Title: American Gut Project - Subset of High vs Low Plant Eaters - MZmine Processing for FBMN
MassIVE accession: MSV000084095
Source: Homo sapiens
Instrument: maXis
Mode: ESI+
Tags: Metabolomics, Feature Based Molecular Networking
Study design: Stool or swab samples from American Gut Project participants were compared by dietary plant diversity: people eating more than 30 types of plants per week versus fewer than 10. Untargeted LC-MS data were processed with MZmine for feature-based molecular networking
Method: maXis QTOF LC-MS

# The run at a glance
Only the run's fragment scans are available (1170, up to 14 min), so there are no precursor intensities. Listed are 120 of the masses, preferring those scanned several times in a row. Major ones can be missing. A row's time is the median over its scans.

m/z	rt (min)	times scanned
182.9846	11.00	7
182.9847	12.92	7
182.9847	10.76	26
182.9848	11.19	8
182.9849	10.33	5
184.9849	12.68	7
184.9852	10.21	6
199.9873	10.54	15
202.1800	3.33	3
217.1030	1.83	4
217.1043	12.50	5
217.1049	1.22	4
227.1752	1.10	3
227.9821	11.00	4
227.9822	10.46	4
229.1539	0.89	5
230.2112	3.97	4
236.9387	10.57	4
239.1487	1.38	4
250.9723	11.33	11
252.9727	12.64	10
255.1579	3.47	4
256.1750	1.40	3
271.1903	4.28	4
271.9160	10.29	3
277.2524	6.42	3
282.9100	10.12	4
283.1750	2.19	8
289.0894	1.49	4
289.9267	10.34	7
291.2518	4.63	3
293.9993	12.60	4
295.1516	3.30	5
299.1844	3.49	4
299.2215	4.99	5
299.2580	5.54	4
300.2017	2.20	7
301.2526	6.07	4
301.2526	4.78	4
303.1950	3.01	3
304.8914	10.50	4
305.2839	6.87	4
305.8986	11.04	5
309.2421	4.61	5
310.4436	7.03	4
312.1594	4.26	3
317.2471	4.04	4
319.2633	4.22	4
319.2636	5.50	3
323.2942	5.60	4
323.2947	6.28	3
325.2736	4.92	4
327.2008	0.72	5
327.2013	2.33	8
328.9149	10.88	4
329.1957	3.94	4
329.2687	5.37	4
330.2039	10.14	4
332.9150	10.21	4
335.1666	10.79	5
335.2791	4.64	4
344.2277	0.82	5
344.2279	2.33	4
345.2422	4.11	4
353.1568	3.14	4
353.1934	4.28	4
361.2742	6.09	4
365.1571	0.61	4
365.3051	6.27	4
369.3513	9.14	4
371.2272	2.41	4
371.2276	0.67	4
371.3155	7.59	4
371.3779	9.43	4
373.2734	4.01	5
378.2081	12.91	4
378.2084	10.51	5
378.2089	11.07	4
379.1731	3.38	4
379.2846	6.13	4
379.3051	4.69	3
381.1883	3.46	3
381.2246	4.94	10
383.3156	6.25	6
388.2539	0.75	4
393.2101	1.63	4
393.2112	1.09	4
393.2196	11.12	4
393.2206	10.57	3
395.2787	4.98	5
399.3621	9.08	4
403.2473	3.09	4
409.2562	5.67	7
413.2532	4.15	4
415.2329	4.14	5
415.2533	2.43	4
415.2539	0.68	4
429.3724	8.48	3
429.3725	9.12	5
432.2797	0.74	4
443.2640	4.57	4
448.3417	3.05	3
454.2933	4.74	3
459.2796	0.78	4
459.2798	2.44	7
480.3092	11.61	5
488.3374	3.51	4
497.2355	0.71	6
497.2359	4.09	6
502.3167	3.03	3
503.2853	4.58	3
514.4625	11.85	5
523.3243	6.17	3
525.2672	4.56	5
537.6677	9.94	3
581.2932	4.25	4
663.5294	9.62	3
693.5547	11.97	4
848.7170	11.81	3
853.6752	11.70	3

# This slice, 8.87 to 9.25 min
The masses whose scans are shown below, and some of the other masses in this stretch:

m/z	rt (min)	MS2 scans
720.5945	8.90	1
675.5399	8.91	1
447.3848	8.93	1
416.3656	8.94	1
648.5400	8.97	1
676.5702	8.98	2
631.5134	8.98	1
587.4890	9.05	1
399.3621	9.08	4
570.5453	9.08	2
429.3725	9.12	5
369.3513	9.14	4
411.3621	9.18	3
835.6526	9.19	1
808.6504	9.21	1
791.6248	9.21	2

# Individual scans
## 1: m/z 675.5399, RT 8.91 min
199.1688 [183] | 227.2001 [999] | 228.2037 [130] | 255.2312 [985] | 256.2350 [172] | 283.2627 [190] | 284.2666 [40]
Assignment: Tentative composition C38H75O9+. This ion alone may not settle the call. Confidence 0.56.
Peak formulas, by exact mass: m/z 283.2627 C18H35O2+; m/z 255.2312 C16H31O2+; m/z 227.2001 C14H27O2+; m/z 199.1688 C12H23O2+

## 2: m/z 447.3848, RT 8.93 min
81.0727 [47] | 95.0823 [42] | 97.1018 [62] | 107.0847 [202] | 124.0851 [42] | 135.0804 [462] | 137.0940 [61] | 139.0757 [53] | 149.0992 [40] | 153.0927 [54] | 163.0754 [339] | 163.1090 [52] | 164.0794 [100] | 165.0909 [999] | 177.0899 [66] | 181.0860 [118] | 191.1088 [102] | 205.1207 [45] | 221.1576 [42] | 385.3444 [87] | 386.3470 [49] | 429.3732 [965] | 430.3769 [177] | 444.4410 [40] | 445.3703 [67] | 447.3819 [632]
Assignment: The ion is C29H51O3+. Confidence 1.00. Class: Prenol lipids.
Peak formulas, by exact mass: m/z 447.3819 C29H51O3+ (precursor); m/z 429.3732 C29H49O2+ (loss of H2O); m/z 385.3444 C27H45O+ (loss of C2H6O2); m/z 205.1207 C13H17O2+; m/z 181.0860 C10H13O3+; m/z 177.0899 C11H13O2+; m/z 165.0909 C10H13O2+; m/z 163.0754 C10H11O2+; m/z 139.0757 C8H11O2+; m/z 135.0804 C9H11O+; m/z 107.0847 C8H11+

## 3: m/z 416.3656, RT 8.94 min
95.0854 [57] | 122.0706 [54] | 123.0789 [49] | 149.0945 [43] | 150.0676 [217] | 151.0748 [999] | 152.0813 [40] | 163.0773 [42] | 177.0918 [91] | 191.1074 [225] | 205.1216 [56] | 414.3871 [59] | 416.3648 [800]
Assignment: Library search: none. Tentative formulas, best first: C24H51NO2P+, score 0.09. By mass alone: 122.0706 C6H8N3+, 95.0854 C7H11+.

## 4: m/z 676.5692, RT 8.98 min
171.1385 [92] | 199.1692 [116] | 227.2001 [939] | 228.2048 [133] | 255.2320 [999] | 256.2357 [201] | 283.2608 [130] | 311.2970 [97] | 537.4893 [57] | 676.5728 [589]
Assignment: [M+NH4]+ of C38H74O8; a weak lead is CCCCCCCCCCCCCCCC(=O)OCCOCCOCCOCCOCCOC(=O)CCCCCCCCCCC or something close to it. A better scan would help confirm this. Confidence 0.61.
Peak formulas, by exact mass: m/z 676.5728 C38H78NO8+ (precursor); m/z 283.2608 C18H35O2+; m/z 255.2320 C16H31O2+; m/z 227.2001 C14H27O2+; m/z 199.1692 C12H23O2+

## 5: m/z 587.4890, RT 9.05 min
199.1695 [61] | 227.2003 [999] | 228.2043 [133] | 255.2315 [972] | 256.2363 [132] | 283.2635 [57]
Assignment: Tentative composition C34H67O7+. Confidence 0.90.
Peak formulas, by exact mass: m/z 283.2635 C18H35O2+; m/z 255.2315 C16H31O2+; m/z 227.2003 C14H27O2+; m/z 199.1695 C12H23O2+

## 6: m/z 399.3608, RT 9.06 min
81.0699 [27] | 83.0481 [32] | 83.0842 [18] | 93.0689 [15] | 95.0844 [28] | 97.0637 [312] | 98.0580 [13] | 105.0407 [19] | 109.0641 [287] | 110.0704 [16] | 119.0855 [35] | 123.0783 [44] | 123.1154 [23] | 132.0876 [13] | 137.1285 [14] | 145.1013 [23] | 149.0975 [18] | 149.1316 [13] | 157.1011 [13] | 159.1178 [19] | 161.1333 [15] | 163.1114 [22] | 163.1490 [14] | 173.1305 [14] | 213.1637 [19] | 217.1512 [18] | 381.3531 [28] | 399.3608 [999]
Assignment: [M+H]+ of C28H46O; best candidate, uncertain: campest-4-en-3-one, CC(C)C(C)CCC(C)C1CCC2C3CCC4=CC(=O)CCC4(C)C3CCC12C. Confidence 0.67. Class: Steroids and steroid derivatives.
Peak formulas, by exact mass: m/z 399.3608 C28H47O+ (precursor); m/z 213.1637 C16H21+; m/z 163.1114 C11H15O+; m/z 157.1011 C12H13+; m/z 149.1316 C11H17+; m/z 145.1013 C11H13+; m/z 123.1154 C9H15+; m/z 119.0855 C9H11+; m/z 109.0641 C7H9O+; m/z 97.0637 C6H9O+; m/z 95.0844 C7H11+; m/z 93.0689 C7H9+; m/z 83.0842 C6H11+; m/z 83.0481 C5H7O+; m/z 81.0699 C6H9+
Ranked candidates for C28H46O [M+H]+: campest-4-en-3-one, CC(C)C(C)CCC(C)C1CCC2C3CCC4=CC(=O)CCC4(C)C3CCC12C 67%; CCC(C)CCCC(C)C1CCC2C3CCC4=CC(=O)CCC4(C)C3CCC12C 3%; other 30%

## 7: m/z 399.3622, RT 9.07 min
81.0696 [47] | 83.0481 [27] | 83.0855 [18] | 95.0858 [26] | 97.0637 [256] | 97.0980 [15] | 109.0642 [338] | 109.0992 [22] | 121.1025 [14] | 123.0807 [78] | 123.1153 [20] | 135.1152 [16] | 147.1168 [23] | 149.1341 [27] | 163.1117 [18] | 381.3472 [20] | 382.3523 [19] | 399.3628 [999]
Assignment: [M+H]+ of C28H46O; best candidate, uncertain: campest-4-en-3-one, CC(C)C(C)CCC(C)C1CCC2C3CCC4=CC(=O)CCC4(C)C3CCC12C. Confidence 0.69. Class: Steroids and steroid derivatives.
Peak formulas, by exact mass: m/z 399.3628 C28H47O+ (precursor); m/z 163.1117 C11H15O+; m/z 147.1168 C11H15+; m/z 123.1153 C9H15+; m/z 123.0807 C8H11O+; m/z 109.0642 C7H9O+; m/z 97.0637 C6H9O+; m/z 95.0858 C7H11+; m/z 83.0855 C6H11+; m/z 83.0481 C5H7O+; m/z 81.0696 C6H9+
Ranked candidates for C28H46O [M+H]+: campest-4-en-3-one, CC(C)C(C)CCC(C)C1CCC2C3CCC4=CC(=O)CCC4(C)C3CCC12C 69%; CCC(C)CCCC(C)C1CCC2C3CCC4=CC(=O)CCC4(C)C3CCC12C 3%; other 28%

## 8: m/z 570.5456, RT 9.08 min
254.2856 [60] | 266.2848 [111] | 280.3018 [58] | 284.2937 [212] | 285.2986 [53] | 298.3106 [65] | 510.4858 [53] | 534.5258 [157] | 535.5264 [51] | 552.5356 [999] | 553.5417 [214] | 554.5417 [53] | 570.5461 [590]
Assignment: A weak lead: Cer 35:0;O3, C35H71NO4, [M+H]+. Confidence 0.52.
Peak formulas, by exact mass: m/z 570.5461 C35H72NO4+ (precursor); m/z 552.5356 C35H70NO3+ (loss of H2O); m/z 510.4858 C32H64NO3+ (loss of C3H8O); m/z 298.3106 C19H40NO+; m/z 284.2937 C18H38NO+

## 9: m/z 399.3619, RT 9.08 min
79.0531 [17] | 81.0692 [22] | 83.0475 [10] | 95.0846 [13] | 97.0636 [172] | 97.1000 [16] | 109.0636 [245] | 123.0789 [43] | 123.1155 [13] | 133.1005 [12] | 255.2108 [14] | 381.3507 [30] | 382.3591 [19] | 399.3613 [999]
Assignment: [M+H]+ of C28H46O; best candidate, uncertain: campest-4-en-3-one, CC(C)C(C)CCC(C)C1CCC2C3CCC4=CC(=O)CCC4(C)C3CCC12C. Confidence 0.69. Class: Steroids and steroid derivatives.
Peak formulas, by exact mass: m/z 399.3613 C28H47O+ (precursor); m/z 381.3507 C28H45+ (loss of H2O); m/z 255.2108 C19H27+; m/z 133.1005 C10H13+; m/z 123.1155 C9H15+; m/z 109.0636 C7H9O+; m/z 97.1000 C7H13+; m/z 97.0636 C6H9O+; m/z 95.0846 C7H11+; m/z 81.0692 C6H9+; m/z 79.0531 C6H7+
Ranked candidates for C28H46O [M+H]+: campest-4-en-3-one, CC(C)C(C)CCC(C)C1CCC2C3CCC4=CC(=O)CCC4(C)C3CCC12C 69%; CCC(C)CCCC(C)C1CCC2C3CCC4=CC(=O)CCC4(C)C3CCC12C 3%; other 28%

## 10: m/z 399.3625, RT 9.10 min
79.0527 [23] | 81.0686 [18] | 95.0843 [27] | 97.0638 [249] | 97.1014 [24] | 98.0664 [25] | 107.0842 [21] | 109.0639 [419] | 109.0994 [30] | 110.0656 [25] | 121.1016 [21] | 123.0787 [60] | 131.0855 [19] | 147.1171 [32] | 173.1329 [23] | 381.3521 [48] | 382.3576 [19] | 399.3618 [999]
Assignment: [M+H]+ of C28H46O; best candidate, uncertain: campest-4-en-3-one, CC(C)C(C)CCC(C)C1CCC2C3CCC4=CC(=O)CCC4(C)C3CCC12C. Confidence 0.68. Class: Steroids and steroid derivatives.
Peak formulas, by exact mass: m/z 399.3618 C28H47O+ (precursor); m/z 381.3521 C28H45+ (loss of H2O); m/z 147.1171 C11H15+; m/z 131.0855 C10H11+; m/z 121.1016 C9H13+; m/z 109.0639 C7H9O+; m/z 107.0842 C8H11+; m/z 97.1014 C7H13+; m/z 97.0638 C6H9O+; m/z 95.0843 C7H11+; m/z 81.0686 C6H9+
Ranked candidates for C28H46O [M+H]+: campest-4-en-3-one, CC(C)C(C)CCC(C)C1CCC2C3CCC4=CC(=O)CCC4(C)C3CCC12C 68%; CCC(C)CCCC(C)C1CCC2C3CCC4=CC(=O)CCC4(C)C3CCC12C 3%; other 29%

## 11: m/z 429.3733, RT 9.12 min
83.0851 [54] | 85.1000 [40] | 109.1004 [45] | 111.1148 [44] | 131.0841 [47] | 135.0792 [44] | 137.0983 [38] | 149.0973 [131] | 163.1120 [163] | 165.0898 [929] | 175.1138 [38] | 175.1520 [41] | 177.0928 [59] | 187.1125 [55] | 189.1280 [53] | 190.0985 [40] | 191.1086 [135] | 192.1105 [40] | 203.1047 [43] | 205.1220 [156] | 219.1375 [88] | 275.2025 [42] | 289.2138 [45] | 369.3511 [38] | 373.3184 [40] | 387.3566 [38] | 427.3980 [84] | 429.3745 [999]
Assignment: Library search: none. Tentative formulas, best first: C29H49O2+, score 0.76. Under C29H49O2+: fragment formulas: 369.3511 C27H45+, 289.2138 C19H29O2+, 219.1375 C14H19O2+, 205.1220 C13H17O2+, 203.1047 C13H15O2+, 165.0898 C10H13O2+, 163.1120 C11H15O+, 135.0792 C9H11O+, 131.0841 C10H11+, 109.1004 C8H13+, 85.1000 C6H13+, 83.0851 C6H11+.

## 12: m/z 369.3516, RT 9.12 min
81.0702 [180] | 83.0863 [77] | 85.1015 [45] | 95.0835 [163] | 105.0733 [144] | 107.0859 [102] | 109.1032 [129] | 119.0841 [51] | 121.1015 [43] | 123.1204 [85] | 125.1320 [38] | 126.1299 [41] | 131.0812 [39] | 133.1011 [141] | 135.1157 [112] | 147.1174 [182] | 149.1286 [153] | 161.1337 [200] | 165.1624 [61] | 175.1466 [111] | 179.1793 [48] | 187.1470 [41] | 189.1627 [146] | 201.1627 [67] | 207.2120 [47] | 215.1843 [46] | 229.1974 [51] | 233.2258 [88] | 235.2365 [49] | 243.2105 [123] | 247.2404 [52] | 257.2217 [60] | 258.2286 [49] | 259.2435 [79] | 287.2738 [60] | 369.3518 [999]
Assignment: The ion is C27H45+. A better scan would help confirm this.

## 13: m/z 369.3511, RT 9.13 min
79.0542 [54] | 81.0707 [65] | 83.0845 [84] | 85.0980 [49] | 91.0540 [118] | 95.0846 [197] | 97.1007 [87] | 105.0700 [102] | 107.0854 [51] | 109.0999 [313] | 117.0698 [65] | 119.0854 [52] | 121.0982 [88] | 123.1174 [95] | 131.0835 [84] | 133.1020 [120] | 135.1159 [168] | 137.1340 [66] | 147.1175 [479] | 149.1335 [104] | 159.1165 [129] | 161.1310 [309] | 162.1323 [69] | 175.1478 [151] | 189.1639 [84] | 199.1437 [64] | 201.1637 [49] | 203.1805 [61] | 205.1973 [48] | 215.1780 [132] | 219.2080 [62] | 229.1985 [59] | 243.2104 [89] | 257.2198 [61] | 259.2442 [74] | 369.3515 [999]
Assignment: The ion is C27H45+. Possibly formed in the source. Confidence 1.00.
Peak formulas, by exact mass: m/z 369.3515 C27H45+ (precursor); m/z 243.2104 C18H27+; m/z 215.1780 C16H23+; m/z 201.1637 C15H21+; m/z 189.1639 C14H21+; m/z 175.1478 C13H19+; m/z 161.1310 C12H17+; m/z 159.1165 C12H15+; m/z 135.1159 C10H15+; m/z 119.0854 C9H11+; m/z 117.0698 C9H9+; m/z 109.0999 C8H13+; m/z 107.0854 C8H11+; m/z 105.0700 C8H9+; m/z 97.1007 C7H13+; m/z 95.0846 C7H11+; m/z 91.0540 C7H7+; m/z 83.0845 C6H11+; m/z 79.0542 C6H7+

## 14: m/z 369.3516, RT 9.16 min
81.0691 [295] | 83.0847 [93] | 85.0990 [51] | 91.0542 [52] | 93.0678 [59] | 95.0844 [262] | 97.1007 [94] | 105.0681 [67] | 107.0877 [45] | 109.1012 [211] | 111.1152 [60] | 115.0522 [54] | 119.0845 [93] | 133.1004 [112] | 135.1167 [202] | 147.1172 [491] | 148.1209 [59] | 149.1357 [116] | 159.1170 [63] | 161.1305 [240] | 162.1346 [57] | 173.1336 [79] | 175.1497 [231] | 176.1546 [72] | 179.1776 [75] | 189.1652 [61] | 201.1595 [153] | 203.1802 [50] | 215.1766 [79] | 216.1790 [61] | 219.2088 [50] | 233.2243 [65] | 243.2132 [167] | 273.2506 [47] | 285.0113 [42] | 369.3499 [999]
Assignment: [M+H-2H2O]+ of C27H48O2; a weak lead is 5-beta-cholestan-3-beta,6-beta-diol, CC(C)CCCC(C)C1CCC2C3CC(O)C4CC(O)CCC4(C)C3CCC12C or something close to it. Confidence 0.66. Class: Steroids and steroid derivatives.
Peak formulas, by exact mass: m/z 369.3499 C27H45+ (precursor); m/z 233.2243 C17H29+; m/z 219.2088 C16H27+; m/z 179.1776 C13H23+; m/z 159.1170 C12H15+; m/z 147.1172 C11H15+; m/z 135.1167 C10H15+; m/z 133.1004 C10H13+; m/z 119.0845 C9H11+; m/z 109.1012 C8H13+; m/z 97.1007 C7H13+; m/z 95.0844 C7H11+; m/z 91.0542 C7H7+; m/z 83.0847 C6H11+; m/z 81.0691 C6H9+

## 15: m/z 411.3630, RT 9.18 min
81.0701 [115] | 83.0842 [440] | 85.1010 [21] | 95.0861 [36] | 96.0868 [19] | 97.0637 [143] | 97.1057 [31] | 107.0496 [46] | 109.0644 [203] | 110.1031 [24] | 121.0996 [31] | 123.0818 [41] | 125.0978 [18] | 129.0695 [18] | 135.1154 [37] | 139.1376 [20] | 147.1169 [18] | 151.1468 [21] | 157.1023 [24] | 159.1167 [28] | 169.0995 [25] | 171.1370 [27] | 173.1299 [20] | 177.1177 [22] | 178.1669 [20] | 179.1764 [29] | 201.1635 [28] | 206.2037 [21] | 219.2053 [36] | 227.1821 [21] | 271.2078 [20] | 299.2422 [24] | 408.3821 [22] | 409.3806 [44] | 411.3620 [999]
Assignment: Tentative composition C29H47O+. A better scan would help confirm this. Confidence 0.85.
Peak formulas, by exact mass: m/z 411.3620 C29H47O+ (precursor); m/z 201.1635 C15H21+; m/z 169.0995 C13H13+; m/z 159.1167 C12H15+; m/z 151.1468 C11H19+; m/z 147.1169 C11H15+; m/z 135.1154 C10H15+; m/z 129.0695 C10H9+; m/z 109.0644 C7H9O+; m/z 107.0496 C7H7O+; m/z 97.0637 C6H9O+; m/z 85.1010 C6H13+; m/z 83.0842 C6H11+; m/z 81.0701 C6H9+
Ranked candidates for C29H46O [M+H]+: Stigmasta-4,22-dien-3-one, CCC(C=CC(C)C1CCC2C3CCC4=CC(=O)CCC4(C)C3CCC12C)C(C)C 10%; C=C(CCC(C)C1CCC2C3CCC4=CC(=O)CCC4(C)C3CCC12C)C(C)(C)C 8%; CC(C)=C(C)CCC(C)C1CCC2C3C(C)CC4=CC(=O)CCC4(C)C3CCC12C 4%; C=C(C)C(C)(C)CCC(C)C1CCC2C3CCC4=CC(=O)CCC4(C)C3CCC12C 3%; CCC(=CCC(C)C1CCC2C3CCC4=CC(=O)CCC4(C)C3CCC12C)C(C)C 3%; other 72%

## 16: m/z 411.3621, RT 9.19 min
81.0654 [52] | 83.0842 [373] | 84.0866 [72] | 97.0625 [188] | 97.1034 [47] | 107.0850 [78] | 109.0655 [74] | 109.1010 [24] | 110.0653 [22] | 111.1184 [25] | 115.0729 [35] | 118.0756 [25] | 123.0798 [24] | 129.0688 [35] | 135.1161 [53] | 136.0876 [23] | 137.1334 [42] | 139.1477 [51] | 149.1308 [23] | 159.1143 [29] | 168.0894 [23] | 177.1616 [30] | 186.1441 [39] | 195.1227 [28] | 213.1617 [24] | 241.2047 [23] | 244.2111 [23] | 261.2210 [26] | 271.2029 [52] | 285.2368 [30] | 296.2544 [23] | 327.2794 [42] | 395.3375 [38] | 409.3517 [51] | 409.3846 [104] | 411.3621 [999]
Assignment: Tentative composition C29H47O+.

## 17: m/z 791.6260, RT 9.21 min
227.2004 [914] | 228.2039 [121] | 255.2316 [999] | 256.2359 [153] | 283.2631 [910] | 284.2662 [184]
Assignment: Tentative composition C44H87O11+. This ion alone may not settle the call. Confidence 0.83.
Peak formulas, by exact mass: m/z 283.2631 C18H35O2+; m/z 255.2316 C16H31O2+; m/z 227.2004 C14H27O2+

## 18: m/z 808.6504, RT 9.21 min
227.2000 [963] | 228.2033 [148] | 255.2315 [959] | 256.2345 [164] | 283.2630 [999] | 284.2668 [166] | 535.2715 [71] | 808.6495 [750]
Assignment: [M+NH4]+ of C44H86O11; a weak lead is CCCCCCCCCCCCCCCC(=O)OCCOCCOCCOCCOCCOCCOCCOCCOC(=O)CCCCCCCCCCC or something close to it. Confidence 0.52. Class: Glycerolipids.
Peak formulas, by exact mass: m/z 808.6495 C44H90NO11+ (precursor); m/z 283.2630 C18H35O2+; m/z 255.2315 C16H31O2+; m/z 227.2000 C14H27O2+
Ranked candidates for C44H86O11 [M+NH4]+: CCCCCCCCCCCCCCCC(=O)OCCOCCOCCOCCOCCOCCOCCOCCOC(=O)CCCCCCCCCCC 33%; CCCCCCCCCCCCCCCCCC(=O)OCCOCCOCCOCCOCCOCCOCCOCCOC(=O)CCCCCCCCC 4%; CCCCCCCCCCCCCC(=O)OCCOCCOCCOCCOCCOCCOCCOCCOC(=O)CCCCCCCCCCCCC (in silico) 3%; other 60%

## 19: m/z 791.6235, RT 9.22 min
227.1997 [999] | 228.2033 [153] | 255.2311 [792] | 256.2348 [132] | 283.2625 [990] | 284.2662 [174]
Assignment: Comes out with scan 18, and the two masses fit one molecule, C44H86O11, as [M+NH4]+ there and [M+H]+ here. That would make the ion C44H87O11+.
Peak formulas, by exact mass: m/z 283.2625 C18H35O2+; m/z 255.2311 C16H31O2+; m/z 227.1997 C14H27O2+

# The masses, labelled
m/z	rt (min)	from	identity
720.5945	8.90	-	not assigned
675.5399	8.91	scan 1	tentatively C38H75O9+
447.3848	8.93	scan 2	C29H51O3+
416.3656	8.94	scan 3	not assigned
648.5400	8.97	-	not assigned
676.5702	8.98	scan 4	tentatively CCCCCCCCCCCCCCCC(=O)OCCOCCOCCOCCOCCOC(=O)CCCCCCCCCCC or an isomer, C38H74O8 [M+NH4]+, usually a lab contaminant
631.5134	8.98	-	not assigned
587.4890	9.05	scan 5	tentatively C34H67O7+
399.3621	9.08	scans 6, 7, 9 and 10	tentatively campest-4-en-3-one, C28H46O [M+H]+
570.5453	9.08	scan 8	tentatively Cer 35:0;O3, C35H71NO4 [M+H]+
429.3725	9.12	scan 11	not assigned
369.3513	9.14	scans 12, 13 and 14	tentatively 5-beta-cholestan-3-beta,6-beta-diol or an isomer, C27H48O2 [M+H-2H2O]+
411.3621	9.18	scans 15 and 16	tentatively C29H47O+
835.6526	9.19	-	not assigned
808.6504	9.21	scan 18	tentatively CCCCCCCCCCCCCCCC(=O)OCCOCCOCCOCCOCCOCCOCCOCCOC(=O)CCCCCCCCCCC or an isomer, C44H86O11 [M+NH4]+, usually a lab contaminant
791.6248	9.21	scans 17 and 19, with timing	probably [M+H]+ of the molecule that gives 808.6504 (C44H86O11), usually a lab contaminant

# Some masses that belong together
- At 9.21 min, 2 masses probably come from one molecule, tentatively CCCCCCCCCCCCCCCC(=O)OCCOCCOCCOCCOCCOCCOCCOCCOC(=O)CCCCCCCCCCC or an isomer (C44H86O11), usually a lab contaminant: 808.6504 [M+NH4]+ and 791.6248 [M+H]+.